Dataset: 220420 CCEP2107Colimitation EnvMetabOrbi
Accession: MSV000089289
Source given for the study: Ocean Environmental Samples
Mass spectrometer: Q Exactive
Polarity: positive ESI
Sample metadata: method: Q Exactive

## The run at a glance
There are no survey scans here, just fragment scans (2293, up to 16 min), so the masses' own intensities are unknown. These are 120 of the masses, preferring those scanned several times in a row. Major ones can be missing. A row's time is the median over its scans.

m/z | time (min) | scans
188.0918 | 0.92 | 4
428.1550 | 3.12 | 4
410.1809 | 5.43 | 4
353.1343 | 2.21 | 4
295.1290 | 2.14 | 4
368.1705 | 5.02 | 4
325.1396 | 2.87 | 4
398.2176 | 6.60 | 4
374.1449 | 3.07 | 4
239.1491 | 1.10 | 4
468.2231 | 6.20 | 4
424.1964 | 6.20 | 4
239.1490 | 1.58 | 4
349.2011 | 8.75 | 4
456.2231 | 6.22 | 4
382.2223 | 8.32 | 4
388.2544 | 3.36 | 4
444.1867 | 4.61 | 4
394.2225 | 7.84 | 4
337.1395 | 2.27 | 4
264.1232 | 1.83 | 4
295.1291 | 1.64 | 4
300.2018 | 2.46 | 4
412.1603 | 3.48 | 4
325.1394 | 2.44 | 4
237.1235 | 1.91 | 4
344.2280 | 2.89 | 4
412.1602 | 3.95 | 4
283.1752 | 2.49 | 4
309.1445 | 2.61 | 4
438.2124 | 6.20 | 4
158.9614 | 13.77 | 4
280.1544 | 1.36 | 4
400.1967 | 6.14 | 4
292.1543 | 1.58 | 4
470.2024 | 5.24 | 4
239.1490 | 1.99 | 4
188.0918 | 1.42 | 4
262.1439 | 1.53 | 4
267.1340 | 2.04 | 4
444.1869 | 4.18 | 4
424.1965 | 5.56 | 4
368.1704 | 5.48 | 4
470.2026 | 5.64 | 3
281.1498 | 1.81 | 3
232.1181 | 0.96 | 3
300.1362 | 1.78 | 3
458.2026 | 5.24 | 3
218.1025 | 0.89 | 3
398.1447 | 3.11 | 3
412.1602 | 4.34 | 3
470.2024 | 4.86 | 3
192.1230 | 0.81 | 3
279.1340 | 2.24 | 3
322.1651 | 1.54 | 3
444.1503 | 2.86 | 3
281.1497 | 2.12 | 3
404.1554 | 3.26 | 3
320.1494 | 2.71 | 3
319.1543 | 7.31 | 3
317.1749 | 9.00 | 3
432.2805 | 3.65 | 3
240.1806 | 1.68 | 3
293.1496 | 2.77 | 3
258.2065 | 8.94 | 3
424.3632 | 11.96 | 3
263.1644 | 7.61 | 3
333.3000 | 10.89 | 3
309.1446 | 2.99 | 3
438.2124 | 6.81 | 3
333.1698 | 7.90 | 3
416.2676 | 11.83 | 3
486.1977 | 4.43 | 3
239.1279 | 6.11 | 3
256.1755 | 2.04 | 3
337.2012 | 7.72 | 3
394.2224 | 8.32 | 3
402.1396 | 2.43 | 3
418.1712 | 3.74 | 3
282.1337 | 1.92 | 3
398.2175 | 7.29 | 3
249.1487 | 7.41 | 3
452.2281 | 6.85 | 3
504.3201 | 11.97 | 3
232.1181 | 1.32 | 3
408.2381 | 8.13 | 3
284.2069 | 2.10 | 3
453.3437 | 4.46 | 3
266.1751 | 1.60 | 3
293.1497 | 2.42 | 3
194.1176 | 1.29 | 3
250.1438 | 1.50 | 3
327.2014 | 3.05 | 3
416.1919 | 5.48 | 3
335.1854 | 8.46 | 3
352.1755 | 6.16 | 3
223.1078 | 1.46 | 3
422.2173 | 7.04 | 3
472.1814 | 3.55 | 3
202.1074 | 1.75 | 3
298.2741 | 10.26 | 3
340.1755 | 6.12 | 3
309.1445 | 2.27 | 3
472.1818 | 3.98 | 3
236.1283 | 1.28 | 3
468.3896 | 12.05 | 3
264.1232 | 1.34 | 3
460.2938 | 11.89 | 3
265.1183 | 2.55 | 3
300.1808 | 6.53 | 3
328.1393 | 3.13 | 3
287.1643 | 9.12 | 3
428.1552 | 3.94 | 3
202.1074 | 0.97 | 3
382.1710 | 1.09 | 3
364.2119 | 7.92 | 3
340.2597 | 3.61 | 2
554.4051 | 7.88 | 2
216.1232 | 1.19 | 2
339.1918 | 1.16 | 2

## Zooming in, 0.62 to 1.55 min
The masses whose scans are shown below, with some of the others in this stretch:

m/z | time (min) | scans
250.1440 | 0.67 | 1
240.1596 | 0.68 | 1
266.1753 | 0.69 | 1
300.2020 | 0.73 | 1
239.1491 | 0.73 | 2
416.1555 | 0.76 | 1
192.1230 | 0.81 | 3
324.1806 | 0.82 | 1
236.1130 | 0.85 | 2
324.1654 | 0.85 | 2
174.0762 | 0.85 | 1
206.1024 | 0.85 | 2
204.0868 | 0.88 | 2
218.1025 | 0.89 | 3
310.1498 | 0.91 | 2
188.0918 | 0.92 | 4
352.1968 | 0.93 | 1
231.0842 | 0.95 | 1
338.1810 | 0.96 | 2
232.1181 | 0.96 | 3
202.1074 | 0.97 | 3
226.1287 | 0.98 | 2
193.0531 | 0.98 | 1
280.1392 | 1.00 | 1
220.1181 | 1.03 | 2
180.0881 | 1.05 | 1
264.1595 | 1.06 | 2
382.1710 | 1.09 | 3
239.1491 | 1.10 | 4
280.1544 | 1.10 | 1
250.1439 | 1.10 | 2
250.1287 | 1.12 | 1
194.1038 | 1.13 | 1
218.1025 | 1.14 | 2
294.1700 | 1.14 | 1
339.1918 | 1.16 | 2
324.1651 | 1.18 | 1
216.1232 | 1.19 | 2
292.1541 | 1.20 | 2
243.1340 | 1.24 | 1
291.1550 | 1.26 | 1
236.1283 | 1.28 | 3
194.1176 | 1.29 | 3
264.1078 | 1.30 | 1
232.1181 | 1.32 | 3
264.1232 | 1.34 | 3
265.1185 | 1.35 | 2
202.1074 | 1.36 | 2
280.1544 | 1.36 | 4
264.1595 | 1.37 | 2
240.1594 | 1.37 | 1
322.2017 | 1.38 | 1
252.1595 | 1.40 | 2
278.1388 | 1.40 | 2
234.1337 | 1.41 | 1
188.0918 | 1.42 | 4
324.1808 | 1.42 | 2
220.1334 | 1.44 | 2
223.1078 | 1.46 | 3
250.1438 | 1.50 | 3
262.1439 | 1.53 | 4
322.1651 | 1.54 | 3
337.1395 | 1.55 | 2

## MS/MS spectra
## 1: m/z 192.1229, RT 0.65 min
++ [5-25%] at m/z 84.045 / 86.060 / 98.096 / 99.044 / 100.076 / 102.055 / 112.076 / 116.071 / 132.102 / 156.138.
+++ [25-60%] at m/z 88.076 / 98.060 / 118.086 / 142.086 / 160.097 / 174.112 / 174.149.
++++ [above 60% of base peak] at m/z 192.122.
Likely formula C8H17NO4 ([M+H]+, ion C8H18NO4+). Confidence 0.88. Class: Organooxygen compounds.
Peak assignments:
- 192.122 C8H18NO4+ (precursor)
- 174.112 C8H16NO3+ (H2O lost)
- 160.097 C7H14NO3+ (CH4O lost)
- 142.086 C7H12NO2+
- 132.102 C6H14NO2+ (C2H4O2 lost)
- 118.086 C5H12NO2+ (C3H6O2 lost)
- 116.071 C5H10NO2+ (C3H8O2 lost)
- 112.076 C6H10NO+
- 102.055 C4H8NO2+ (C4H10O2 lost)
- 100.076 C5H10NO+ (C3H8O3 lost)
- 99.044 C5H7O2+
- 98.096 C6H12N+ (C2H6O4 lost)
- 98.060 C5H8NO+
- 88.076 C4H10NO+
- 86.060 C4H8NO+
- 84.045 C4H6NO+

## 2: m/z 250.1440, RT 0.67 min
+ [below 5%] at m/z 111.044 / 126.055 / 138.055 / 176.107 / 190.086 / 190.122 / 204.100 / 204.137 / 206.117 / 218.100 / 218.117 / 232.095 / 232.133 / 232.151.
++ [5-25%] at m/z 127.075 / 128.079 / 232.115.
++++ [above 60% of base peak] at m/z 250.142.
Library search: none. No confident formula. Precursor loses H2O to 232.133, CH4O to 218.117, C2H4O2 to 190.122. Low-mass fragments fit 138.055 C7H8NO2+, 127.075 C7H11O2+, 126.055 C6H8NO2+, 111.044 C6H7O2+.

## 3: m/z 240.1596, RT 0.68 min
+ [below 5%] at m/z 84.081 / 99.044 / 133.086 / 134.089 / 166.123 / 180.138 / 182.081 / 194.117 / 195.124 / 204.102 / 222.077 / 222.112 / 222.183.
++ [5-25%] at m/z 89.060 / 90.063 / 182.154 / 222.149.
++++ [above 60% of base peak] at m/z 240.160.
Likely formula C13H21NO3 ([M+H]+, ion C13H22NO3+). Confidence 0.78.
Peak assignments:
- 240.160 C13H22NO3+ (precursor)
- 222.149 C13H20NO2+ (H2O lost)
- 182.154 C11H20NO+ (C2H2O2 lost)
- 182.081 C9H12NO3+ (C4H10 lost)
- 180.138 C11H18NO+ (C2H4O2 lost)
- 166.123 C10H16NO+ (C3H6O2 lost)
- 99.044 C5H7O2+
- 84.081 C5H10N+

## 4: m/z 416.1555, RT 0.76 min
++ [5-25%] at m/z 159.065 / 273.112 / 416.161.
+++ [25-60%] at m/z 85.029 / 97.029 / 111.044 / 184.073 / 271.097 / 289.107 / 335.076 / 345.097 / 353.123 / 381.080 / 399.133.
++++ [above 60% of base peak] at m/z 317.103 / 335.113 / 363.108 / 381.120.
Likely formula C18H22O10 ([M+NH4]+, ion C18H26NO10+). Confidence 0.95.
Peak assignments:
- 363.108 C18H19O8+ (2 H2O + NH3 lost)
- 353.123 C17H21O8+ (CH5NO2 lost)
- 345.097 C18H17O7+
- 335.113 C17H19O7+
- 335.076 C16H15O8+
- 289.107 C16H17O5+
- 273.112 C16H17O4+
- 271.097 C16H15O4+
- 159.065 C7H11O4+
- 111.044 C6H7O2+
- 97.029 C5H5O2+
- 85.029 C4H5O2+

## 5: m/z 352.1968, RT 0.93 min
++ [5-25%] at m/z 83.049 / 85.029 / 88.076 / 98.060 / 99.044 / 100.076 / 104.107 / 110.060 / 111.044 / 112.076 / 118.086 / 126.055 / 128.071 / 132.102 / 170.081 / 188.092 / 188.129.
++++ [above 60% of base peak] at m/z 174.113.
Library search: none. Ranked ion formulas (unconfirmed): C15H30NO8+, score 0.88. If C15H30NO8+: fragments: 188.129 C9H18NO3+, 188.092 C8H14NO4+, 174.113 C8H16NO3+, 170.081 C8H12NO3+, 111.044 C6H7O2+, 99.044 C5H7O2+, 85.029 C4H5O2+, 83.049 C5H7O+.

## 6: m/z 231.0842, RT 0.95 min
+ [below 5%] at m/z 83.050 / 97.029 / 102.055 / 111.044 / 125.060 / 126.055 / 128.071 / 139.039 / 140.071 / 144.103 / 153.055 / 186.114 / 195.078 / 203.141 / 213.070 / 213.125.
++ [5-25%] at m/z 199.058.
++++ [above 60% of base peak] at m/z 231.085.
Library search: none. No confident formula. Precursor loses CH4O to 199.058. Low-mass fragments fit 140.071 C7H10NO2+, 128.071 C6H10NO2+, 126.055 C6H8NO2+, 102.055 C4H8NO2+.

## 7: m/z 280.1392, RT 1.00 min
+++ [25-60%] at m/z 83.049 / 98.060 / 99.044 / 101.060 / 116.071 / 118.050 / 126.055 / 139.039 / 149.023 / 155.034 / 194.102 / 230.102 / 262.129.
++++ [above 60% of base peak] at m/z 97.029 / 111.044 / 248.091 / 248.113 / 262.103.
Ion formula probably C11H22NO7+. Confidence 0.77.
Peak assignments:
- 262.129 C11H20NO6+ (H2O lost)
- 248.113 C10H18NO6+ (CH4O lost)
- 230.102 C10H16NO5+
- 194.102 C7H16NO5+ (C4H6O2 lost)
- 149.023 C8H5O3+
- 139.039 C7H7O3+
- 126.055 C6H8NO2+
- 118.050 C4H8NO3+
- 116.071 C5H10NO2+
- 111.044 C6H7O2+
- 101.060 C5H9O2+
- 99.044 C5H7O2+
- 98.060 C5H8NO+
- 97.029 C5H5O2+
- 83.049 C5H7O+

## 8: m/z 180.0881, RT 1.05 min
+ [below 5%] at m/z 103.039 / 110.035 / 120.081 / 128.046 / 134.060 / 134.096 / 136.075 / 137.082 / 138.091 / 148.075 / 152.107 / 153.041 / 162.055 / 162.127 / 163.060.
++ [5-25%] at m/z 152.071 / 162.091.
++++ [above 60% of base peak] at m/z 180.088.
Likely formula C7H9N5O ([M+H]+, ion C7H10N5O+).

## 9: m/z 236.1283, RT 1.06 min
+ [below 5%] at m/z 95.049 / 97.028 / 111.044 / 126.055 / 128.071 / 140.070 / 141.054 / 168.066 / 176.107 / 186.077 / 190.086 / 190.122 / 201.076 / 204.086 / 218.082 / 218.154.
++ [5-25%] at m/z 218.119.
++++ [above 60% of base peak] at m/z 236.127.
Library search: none. No confident formula. Precursor loses H2O to 218.119, CH2O2 to 190.122, C2H4O2 to 176.107, C5H8 to 168.066. Low-mass fragments fit 168.066 C8H10NO3+, 141.054 C7H9O3+, 140.070 C7H10NO2+, 128.071 C6H10NO2+, 126.055 C6H8NO2+, 111.044 C6H7O2+, 97.028 C5H5O2+, 95.049 C6H7O+.

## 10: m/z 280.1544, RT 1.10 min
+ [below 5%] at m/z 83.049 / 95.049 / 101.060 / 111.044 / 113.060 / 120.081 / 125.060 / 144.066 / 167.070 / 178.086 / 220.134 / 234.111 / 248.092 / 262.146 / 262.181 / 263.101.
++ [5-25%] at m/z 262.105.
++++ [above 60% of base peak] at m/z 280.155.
Ion formula probably C15H22NO4+. Confidence 0.77.
Peak assignments:
- 280.155 C15H22NO4+ (precursor)
- 220.134 C13H18NO2+ (C2H4O2 lost)
- 178.086 C10H12NO2+
- 167.070 C9H11O3+
- 144.066 C6H10NO3+
- 125.060 C7H9O2+
- 120.081 C8H10N+
- 113.060 C6H9O2+
- 111.044 C6H7O2+
- 101.060 C5H9O2+
- 95.049 C6H7O+
- 83.049 C5H7O+

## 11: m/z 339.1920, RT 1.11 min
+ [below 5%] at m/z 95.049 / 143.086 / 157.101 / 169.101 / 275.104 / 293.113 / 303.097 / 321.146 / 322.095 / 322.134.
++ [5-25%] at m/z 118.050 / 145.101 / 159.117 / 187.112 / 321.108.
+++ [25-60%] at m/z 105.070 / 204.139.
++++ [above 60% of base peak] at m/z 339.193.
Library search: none. Ranked ion formulas (unconfirmed): C17H27N2O5+, score 0.80. The first would be C17H26N2O5 as [M+H]+. If C17H27N2O5+: assigned ions: 204.139 C13H18NO+, 187.112 C13H15O+, 169.101 C13H13+, 159.117 C12H15+, 157.101 C12H13+, 145.101 C11H13+, 143.086 C11H11+, 118.050 C4H8NO3+, 105.070 C8H9+, 95.049 C6H7O+.

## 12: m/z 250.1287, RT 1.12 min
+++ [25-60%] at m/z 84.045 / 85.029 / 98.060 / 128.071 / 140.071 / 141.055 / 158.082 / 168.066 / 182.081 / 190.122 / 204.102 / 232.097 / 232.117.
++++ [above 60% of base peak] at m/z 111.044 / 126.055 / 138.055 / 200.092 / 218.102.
Likely formula C10H19NO6 ([M+H]+, ion C10H20NO6+). Confidence 0.90.
Peak assignments:
- 218.102 C9H16NO5+ (CH4O lost)
- 200.092 C9H14NO4+
- 182.081 C9H12NO3+
- 168.066 C8H10NO3+
- 158.082 C7H12NO3+ (C3H8O3 lost)
- 141.055 C7H9O3+
- 140.071 C7H10NO2+
- 138.055 C7H8NO2+
- 128.071 C6H10NO2+
- 126.055 C6H8NO2+
- 111.044 C6H7O2+
- 98.060 C5H8NO+
- 85.029 C4H5O2+
- 84.045 C4H6NO+

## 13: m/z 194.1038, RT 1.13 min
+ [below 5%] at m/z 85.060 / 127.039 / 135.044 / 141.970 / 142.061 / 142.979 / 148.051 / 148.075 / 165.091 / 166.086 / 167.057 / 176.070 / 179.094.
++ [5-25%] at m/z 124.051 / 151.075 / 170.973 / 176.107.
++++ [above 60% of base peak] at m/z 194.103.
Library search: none. No confident formula. Low-mass fragments fit 148.075 C9H10NO+, 124.051 C5H6N3O+.

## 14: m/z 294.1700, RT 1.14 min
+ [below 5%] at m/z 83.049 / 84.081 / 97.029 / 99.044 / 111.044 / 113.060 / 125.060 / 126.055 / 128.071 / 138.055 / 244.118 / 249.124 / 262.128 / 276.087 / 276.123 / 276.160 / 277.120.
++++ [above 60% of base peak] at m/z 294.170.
Ion formula probably C16H24NO4+. Confidence 0.80.
Peak assignments:
- 294.170 C16H24NO4+ (precursor)
- 276.160 C16H22NO3+ (H2O lost)
- 138.055 C7H8NO2+
- 128.071 C6H10NO2+
- 126.055 C6H8NO2+
- 125.060 C7H9O2+
- 113.060 C6H9O2+
- 111.044 C6H7O2+
- 99.044 C5H7O2+
- 97.029 C5H5O2+
- 84.081 C5H10N+
- 83.049 C5H7O+

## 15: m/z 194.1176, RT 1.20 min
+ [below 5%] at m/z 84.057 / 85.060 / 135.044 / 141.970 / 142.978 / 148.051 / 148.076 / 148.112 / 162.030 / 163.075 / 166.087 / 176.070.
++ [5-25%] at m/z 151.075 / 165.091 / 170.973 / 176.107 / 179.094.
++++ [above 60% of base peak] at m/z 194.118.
The ion is C11H16NO2+. This scan alone may not settle the call. Confidence 0.98.
Peak assignments:
- 194.118 C11H16NO2+ (precursor)
- 179.094 C10H13NO2+•
- 176.107 C11H14NO+ (H2O lost)
- 166.087 C9H12NO2+ (C2H4 lost)
- 165.091 C10H13O2+ (CH3N lost)
- 163.075 C10H11O2+ (CH5N lost)
- 151.075 C9H11O2+ (C2H5N lost)
- 148.112 C10H14N+ (CH2O2 lost)
- 148.076 C9H10NO+ (C2H6O lost)
- 135.044 C8H7O2+ (C3H9N lost)

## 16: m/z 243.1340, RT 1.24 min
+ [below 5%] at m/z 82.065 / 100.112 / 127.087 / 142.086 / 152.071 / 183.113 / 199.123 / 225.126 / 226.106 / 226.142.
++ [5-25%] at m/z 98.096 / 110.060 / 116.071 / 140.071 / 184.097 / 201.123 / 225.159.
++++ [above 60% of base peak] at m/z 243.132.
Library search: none. No confident formula. Precursor loses C2H2O to 201.123, C2H4O2 to 183.113, C3H9NO2 to 152.071. Low-mass fragments fit 152.071 C8H10NO2+, 142.086 C7H12NO2+, 140.071 C7H10NO2+, 127.087 C6H11N2O+, 116.071 C5H10NO2+, 110.060 C6H8NO+, 100.112 C6H14N+, 98.096 C6H12N+, 82.065 C5H8N+.

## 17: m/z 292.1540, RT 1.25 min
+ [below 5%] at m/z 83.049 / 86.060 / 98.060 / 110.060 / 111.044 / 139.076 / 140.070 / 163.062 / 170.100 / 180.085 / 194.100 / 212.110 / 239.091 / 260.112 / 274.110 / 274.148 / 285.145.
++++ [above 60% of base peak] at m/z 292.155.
The ion is C16H22NO4+. This scan alone may not settle the call. Confidence 0.94.
Peak assignments:
- 292.155 C16H22NO4+ (precursor)
- 163.062 C9H9NO2+•
- 140.070 C7H10NO2+
- 139.076 C8H11O2+
- 111.044 C6H7O2+
- 110.060 C6H8NO+
- 98.060 C5H8NO+
- 86.060 C4H8NO+
- 83.049 C5H7O+
Candidates for C16H21NO4 [M+H]+, with the chance of each:
- 4-cyano-4-(3,4-dimethoxyphenyl)-5-methylhexanoic acid, COc1ccc(C(C#N)(CCC(=O)O)C(C)C)cc1OC, p=0.16
- not listed, p=0.84

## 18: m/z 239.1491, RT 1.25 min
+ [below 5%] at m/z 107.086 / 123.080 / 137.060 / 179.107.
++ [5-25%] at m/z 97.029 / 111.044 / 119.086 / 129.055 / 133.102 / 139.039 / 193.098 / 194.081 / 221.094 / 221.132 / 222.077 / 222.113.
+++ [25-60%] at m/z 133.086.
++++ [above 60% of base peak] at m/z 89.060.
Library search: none. Ranked ion formulas (unconfirmed): C10H23O6+, score 0.35. Low-mass fragments fit 133.086 C6H13O3+, 89.060 C4H9O2+.

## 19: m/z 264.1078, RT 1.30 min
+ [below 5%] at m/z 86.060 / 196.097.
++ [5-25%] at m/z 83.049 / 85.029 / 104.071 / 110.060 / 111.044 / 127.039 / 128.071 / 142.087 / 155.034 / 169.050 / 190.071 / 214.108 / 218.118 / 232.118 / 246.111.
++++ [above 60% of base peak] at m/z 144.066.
Likely formula C10H17NO7 ([M+H]+, ion C10H18NO7+). This scan alone may not settle the call. Confidence 0.83.
Peak assignments:
- 190.071 C7H12NO5+ (C3H6O2 lost)
- 169.050 C8H9O4+
- 155.034 C7H7O4+
- 144.066 C6H10NO3+
- 142.087 C7H12NO2+
- 128.071 C6H10NO2+
- 127.039 C6H7O3+
- 111.044 C6H7O2+
- 110.060 C6H8NO+
- 104.071 C4H10NO2+
- 86.060 C4H8NO+
- 85.029 C4H5O2+
- 83.049 C5H7O+

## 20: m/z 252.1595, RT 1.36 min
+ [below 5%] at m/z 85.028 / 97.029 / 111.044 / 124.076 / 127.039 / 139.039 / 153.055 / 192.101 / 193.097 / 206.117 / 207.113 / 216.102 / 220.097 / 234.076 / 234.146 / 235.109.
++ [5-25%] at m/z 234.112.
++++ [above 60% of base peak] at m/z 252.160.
Ion formula probably C14H22NO3+.

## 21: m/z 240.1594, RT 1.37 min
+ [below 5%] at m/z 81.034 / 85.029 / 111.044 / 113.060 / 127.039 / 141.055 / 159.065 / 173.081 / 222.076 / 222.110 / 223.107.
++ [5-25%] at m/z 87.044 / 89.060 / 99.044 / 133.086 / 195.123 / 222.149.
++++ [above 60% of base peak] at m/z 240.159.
Ion formula probably C13H22NO3+. This scan alone may not settle the call. Confidence 0.80.
Peak assignments:
- 240.159 C13H22NO3+ (precursor)
- 222.149 C13H20NO2+ (H2O lost)
- 141.055 C7H9O3+ (C6H13N lost)
- 127.039 C6H7O3+
- 113.060 C6H9O2+
- 111.044 C6H7O2+
- 99.044 C5H7O2+
- 87.044 C4H7O2+
- 85.029 C4H5O2+
- 81.034 C5H5O+

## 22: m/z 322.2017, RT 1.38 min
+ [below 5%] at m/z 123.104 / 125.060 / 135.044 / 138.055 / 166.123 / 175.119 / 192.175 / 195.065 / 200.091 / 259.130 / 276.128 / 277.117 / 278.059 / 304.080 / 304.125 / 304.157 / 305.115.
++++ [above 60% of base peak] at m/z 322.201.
Ion formula probably C18H28NO4+. This scan alone may not settle the call. Confidence 0.85.
Peak assignments:
- 322.201 C18H28NO4+ (precursor)
- 200.091 C9H14NO4+
- 195.065 C10H11O4+
- 192.175 C13H22N+
- 166.123 C10H16NO+
- 138.055 C7H8NO2+
- 135.044 C8H7O2+
- 125.060 C7H9O2+

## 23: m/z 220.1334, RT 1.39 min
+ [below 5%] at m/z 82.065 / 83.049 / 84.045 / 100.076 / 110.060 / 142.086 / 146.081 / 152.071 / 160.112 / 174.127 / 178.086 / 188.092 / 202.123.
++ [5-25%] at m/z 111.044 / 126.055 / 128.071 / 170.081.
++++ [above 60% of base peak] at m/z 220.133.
Likely formula C13H17NO2 ([M+H]+, ion C13H18NO2+). Confidence 0.79.
Peak assignments:
- 220.133 C13H18NO2+ (precursor)
- 202.123 C13H16NO+ (H2O lost)
- 178.086 C10H12NO2+ (C3H6 lost)
- 174.127 C12H16N+ (CH2O2 lost)
- 160.112 C11H14N+ (C2H4O2 lost)
- 152.071 C8H10NO2+ (C5H8 lost)
- 142.086 C7H12NO2+ (C6H6 lost)
- 128.071 C6H10NO2+ (C7H8 lost)
- 126.055 C6H8NO2+ (C7H10 lost)
- 111.044 C6H7O2+
- 110.060 C6H8NO+
- 100.076 C5H10NO+
- 84.045 C4H6NO+
- 83.049 C5H7O+
- 82.065 C5H8N+

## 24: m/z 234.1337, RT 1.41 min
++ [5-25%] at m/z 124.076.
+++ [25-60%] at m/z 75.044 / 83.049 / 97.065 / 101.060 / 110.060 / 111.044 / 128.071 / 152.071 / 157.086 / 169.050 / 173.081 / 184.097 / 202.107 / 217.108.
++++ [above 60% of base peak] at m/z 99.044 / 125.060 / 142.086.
[M+H]+ of C10H19NO5; a weak lead is N-(4-hydroxy-2,5-dimethoxy-6-methyloxan-3-yl)acetamide, COC1OC(C)C(OC)C(O)C1NC(C)=O or something close to it. Confidence 0.50. Class: Organooxygen compounds.
Peak assignments:
- 217.108 C10H17O5+ (NH3 lost)
- 202.107 C9H16NO4+ (CH4O lost)
- 184.097 C9H14NO3+
- 173.081 C8H13O4+ (C2H7NO lost)
- 157.086 C8H13O3+ (C2H7NO2 lost)
- 152.071 C8H10NO2+
- 142.086 C7H12NO2+ (C3H8O3 lost)
- 128.071 C6H10NO2+
- 125.060 C7H9O2+
- 124.076 C7H10NO+
- 111.044 C6H7O2+
- 110.060 C6H8NO+
- 101.060 C5H9O2+
- 99.044 C5H7O2+
- 97.065 C6H9O+
- 83.049 C5H7O+
- 75.044 C3H7O2+

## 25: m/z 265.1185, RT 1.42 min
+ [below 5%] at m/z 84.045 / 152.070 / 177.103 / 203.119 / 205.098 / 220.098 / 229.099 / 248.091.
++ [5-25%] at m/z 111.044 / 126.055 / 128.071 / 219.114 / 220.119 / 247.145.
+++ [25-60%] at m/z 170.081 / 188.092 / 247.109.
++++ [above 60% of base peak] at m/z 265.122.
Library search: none. No confident formula. Precursor loses H2O to 247.109, 2 H2O to 229.099, CH3NO to 220.098. Low-mass fragments fit 170.081 C8H12NO3+, 128.071 C6H10NO2+, 126.055 C6H8NO2+, 111.044 C6H7O2+, 84.045 C4H6NO+.

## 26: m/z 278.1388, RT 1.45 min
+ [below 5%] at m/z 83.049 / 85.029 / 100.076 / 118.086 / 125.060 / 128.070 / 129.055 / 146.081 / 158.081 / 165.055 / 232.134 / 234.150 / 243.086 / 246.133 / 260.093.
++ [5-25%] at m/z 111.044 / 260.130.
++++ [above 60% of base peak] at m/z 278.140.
The ion is C15H20NO4+. Confidence 0.99.
Peak assignments:
- 278.140 C15H20NO4+ (precursor)
- 234.150 C14H20NO2+ (CO2 lost)
- 232.134 C14H18NO2+ (CH2O2 lost)
- 165.055 C9H9O3+
- 158.081 C7H12NO3+
- 146.081 C6H12NO3+
- 129.055 C6H9O3+
- 128.070 C6H10NO2+
- 125.060 C7H9O2+
- 118.086 C5H12NO2+
- 111.044 C6H7O2+
- 100.076 C5H10NO+
- 85.029 C4H5O2+
- 83.049 C5H7O+

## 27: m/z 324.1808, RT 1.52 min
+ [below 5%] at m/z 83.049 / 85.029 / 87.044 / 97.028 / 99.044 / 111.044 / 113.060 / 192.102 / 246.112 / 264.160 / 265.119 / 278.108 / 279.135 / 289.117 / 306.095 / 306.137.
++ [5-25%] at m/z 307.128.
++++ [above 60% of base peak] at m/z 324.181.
Ion formula probably C17H26NO5+. Confidence 0.57.
Peak assignments:
- 324.181 C17H26NO5+ (precursor)
- 264.160 C15H22NO3+ (C2H4O2 lost)
- 192.102 C11H14NO2+
- 113.060 C6H9O2+
- 111.044 C6H7O2+
- 99.044 C5H7O2+
- 97.028 C5H5O2+
- 87.044 C4H7O2+
- 85.029 C4H5O2+
- 83.049 C5H7O+
Candidates for C17H25NO5 [M+H]+, with the chance of each:
- C=CCON=C(CCC)C1C(=O)CC(C)(C)C(C(=O)OC)C1=O, p=0.10
- not listed, p=0.90

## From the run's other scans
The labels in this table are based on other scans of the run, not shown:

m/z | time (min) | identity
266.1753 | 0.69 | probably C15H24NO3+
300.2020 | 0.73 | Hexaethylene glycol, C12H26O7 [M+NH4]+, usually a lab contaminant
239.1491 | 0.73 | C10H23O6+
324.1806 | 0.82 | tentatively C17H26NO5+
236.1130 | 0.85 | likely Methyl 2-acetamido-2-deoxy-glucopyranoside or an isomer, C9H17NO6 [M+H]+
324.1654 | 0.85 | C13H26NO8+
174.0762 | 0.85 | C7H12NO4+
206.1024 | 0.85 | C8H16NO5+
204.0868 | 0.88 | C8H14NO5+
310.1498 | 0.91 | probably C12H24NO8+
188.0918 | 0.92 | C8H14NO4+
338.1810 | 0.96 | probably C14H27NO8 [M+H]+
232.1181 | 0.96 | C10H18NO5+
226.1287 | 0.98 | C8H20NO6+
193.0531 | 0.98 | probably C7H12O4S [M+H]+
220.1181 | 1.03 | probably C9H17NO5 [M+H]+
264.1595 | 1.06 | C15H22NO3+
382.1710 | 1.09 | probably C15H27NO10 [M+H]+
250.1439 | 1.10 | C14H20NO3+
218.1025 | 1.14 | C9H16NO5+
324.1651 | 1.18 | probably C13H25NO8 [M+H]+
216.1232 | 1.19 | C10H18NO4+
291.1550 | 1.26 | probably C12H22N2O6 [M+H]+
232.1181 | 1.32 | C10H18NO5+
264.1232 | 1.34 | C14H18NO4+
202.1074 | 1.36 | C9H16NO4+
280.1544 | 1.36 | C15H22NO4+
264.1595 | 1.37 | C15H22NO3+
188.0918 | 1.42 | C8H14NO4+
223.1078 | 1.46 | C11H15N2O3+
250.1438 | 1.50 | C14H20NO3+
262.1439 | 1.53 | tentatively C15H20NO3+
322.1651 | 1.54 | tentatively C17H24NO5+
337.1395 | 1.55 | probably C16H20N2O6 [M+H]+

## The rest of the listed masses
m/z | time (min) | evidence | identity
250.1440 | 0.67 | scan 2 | unassigned
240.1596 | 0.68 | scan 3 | probably C13H21NO3 [M+H]+
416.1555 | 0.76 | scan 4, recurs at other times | probably C18H22O10 [M+NH4]+ (perhaps background, or a peak's tail)
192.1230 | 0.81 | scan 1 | probably C8H17NO4 [M+H]+
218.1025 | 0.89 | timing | probably [M+H-H2O]+ of the molecule that gives 236.1130 (likely Methyl 2-acetamido-2-deoxy-glucopyranoside or an isomer)
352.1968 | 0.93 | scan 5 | unassigned
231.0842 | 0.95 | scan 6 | unassigned
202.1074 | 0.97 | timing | probably [M+H-H2O]+ of the molecule that gives 220.1181 (C9H17NO5)
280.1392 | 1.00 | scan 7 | tentatively C11H22NO7+
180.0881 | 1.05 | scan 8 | probably C7H9N5O [M+H]+
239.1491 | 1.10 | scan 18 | unassigned
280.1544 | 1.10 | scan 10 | tentatively C15H22NO4+
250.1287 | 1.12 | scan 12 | probably C10H19NO6 [M+H]+
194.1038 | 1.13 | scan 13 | unassigned
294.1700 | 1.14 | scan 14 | tentatively C16H24NO4+
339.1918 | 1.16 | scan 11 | unassigned
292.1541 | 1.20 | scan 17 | probably C16H22NO4+
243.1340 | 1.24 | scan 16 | unassigned
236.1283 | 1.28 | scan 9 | unassigned
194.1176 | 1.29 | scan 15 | probably C11H16NO2+
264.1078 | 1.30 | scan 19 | probably C10H17NO7 [M+H]+
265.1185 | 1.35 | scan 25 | unassigned
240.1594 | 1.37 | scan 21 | tentatively C13H22NO3+
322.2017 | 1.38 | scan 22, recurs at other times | tentatively C18H28NO4+ (perhaps background, or a peak's tail)
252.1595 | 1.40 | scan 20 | tentatively C14H22NO3+
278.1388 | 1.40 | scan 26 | C15H20NO4+
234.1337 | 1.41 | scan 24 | tentatively N-(4-hydroxy-2,5-dimethoxy-6-methyloxan-3-yl)acetamide or an isomer, C10H19NO5 [M+H]+
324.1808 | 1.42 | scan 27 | tentatively C17H26NO5+
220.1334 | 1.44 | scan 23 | probably C13H17NO2 [M+H]+

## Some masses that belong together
- At 0.85 min, 2 masses probably come from one molecule, likely Methyl 2-acetamido-2-deoxy-glucopyranoside or an isomer (C9H17NO6): 236.1130 [M+H]+ and 218.1025 [M+H-H2O]+.
- At 1.03 min, 2 masses probably come from one molecule, C9H17NO5: 220.1181 [M+H]+ and 202.1074 [M+H-H2O]+.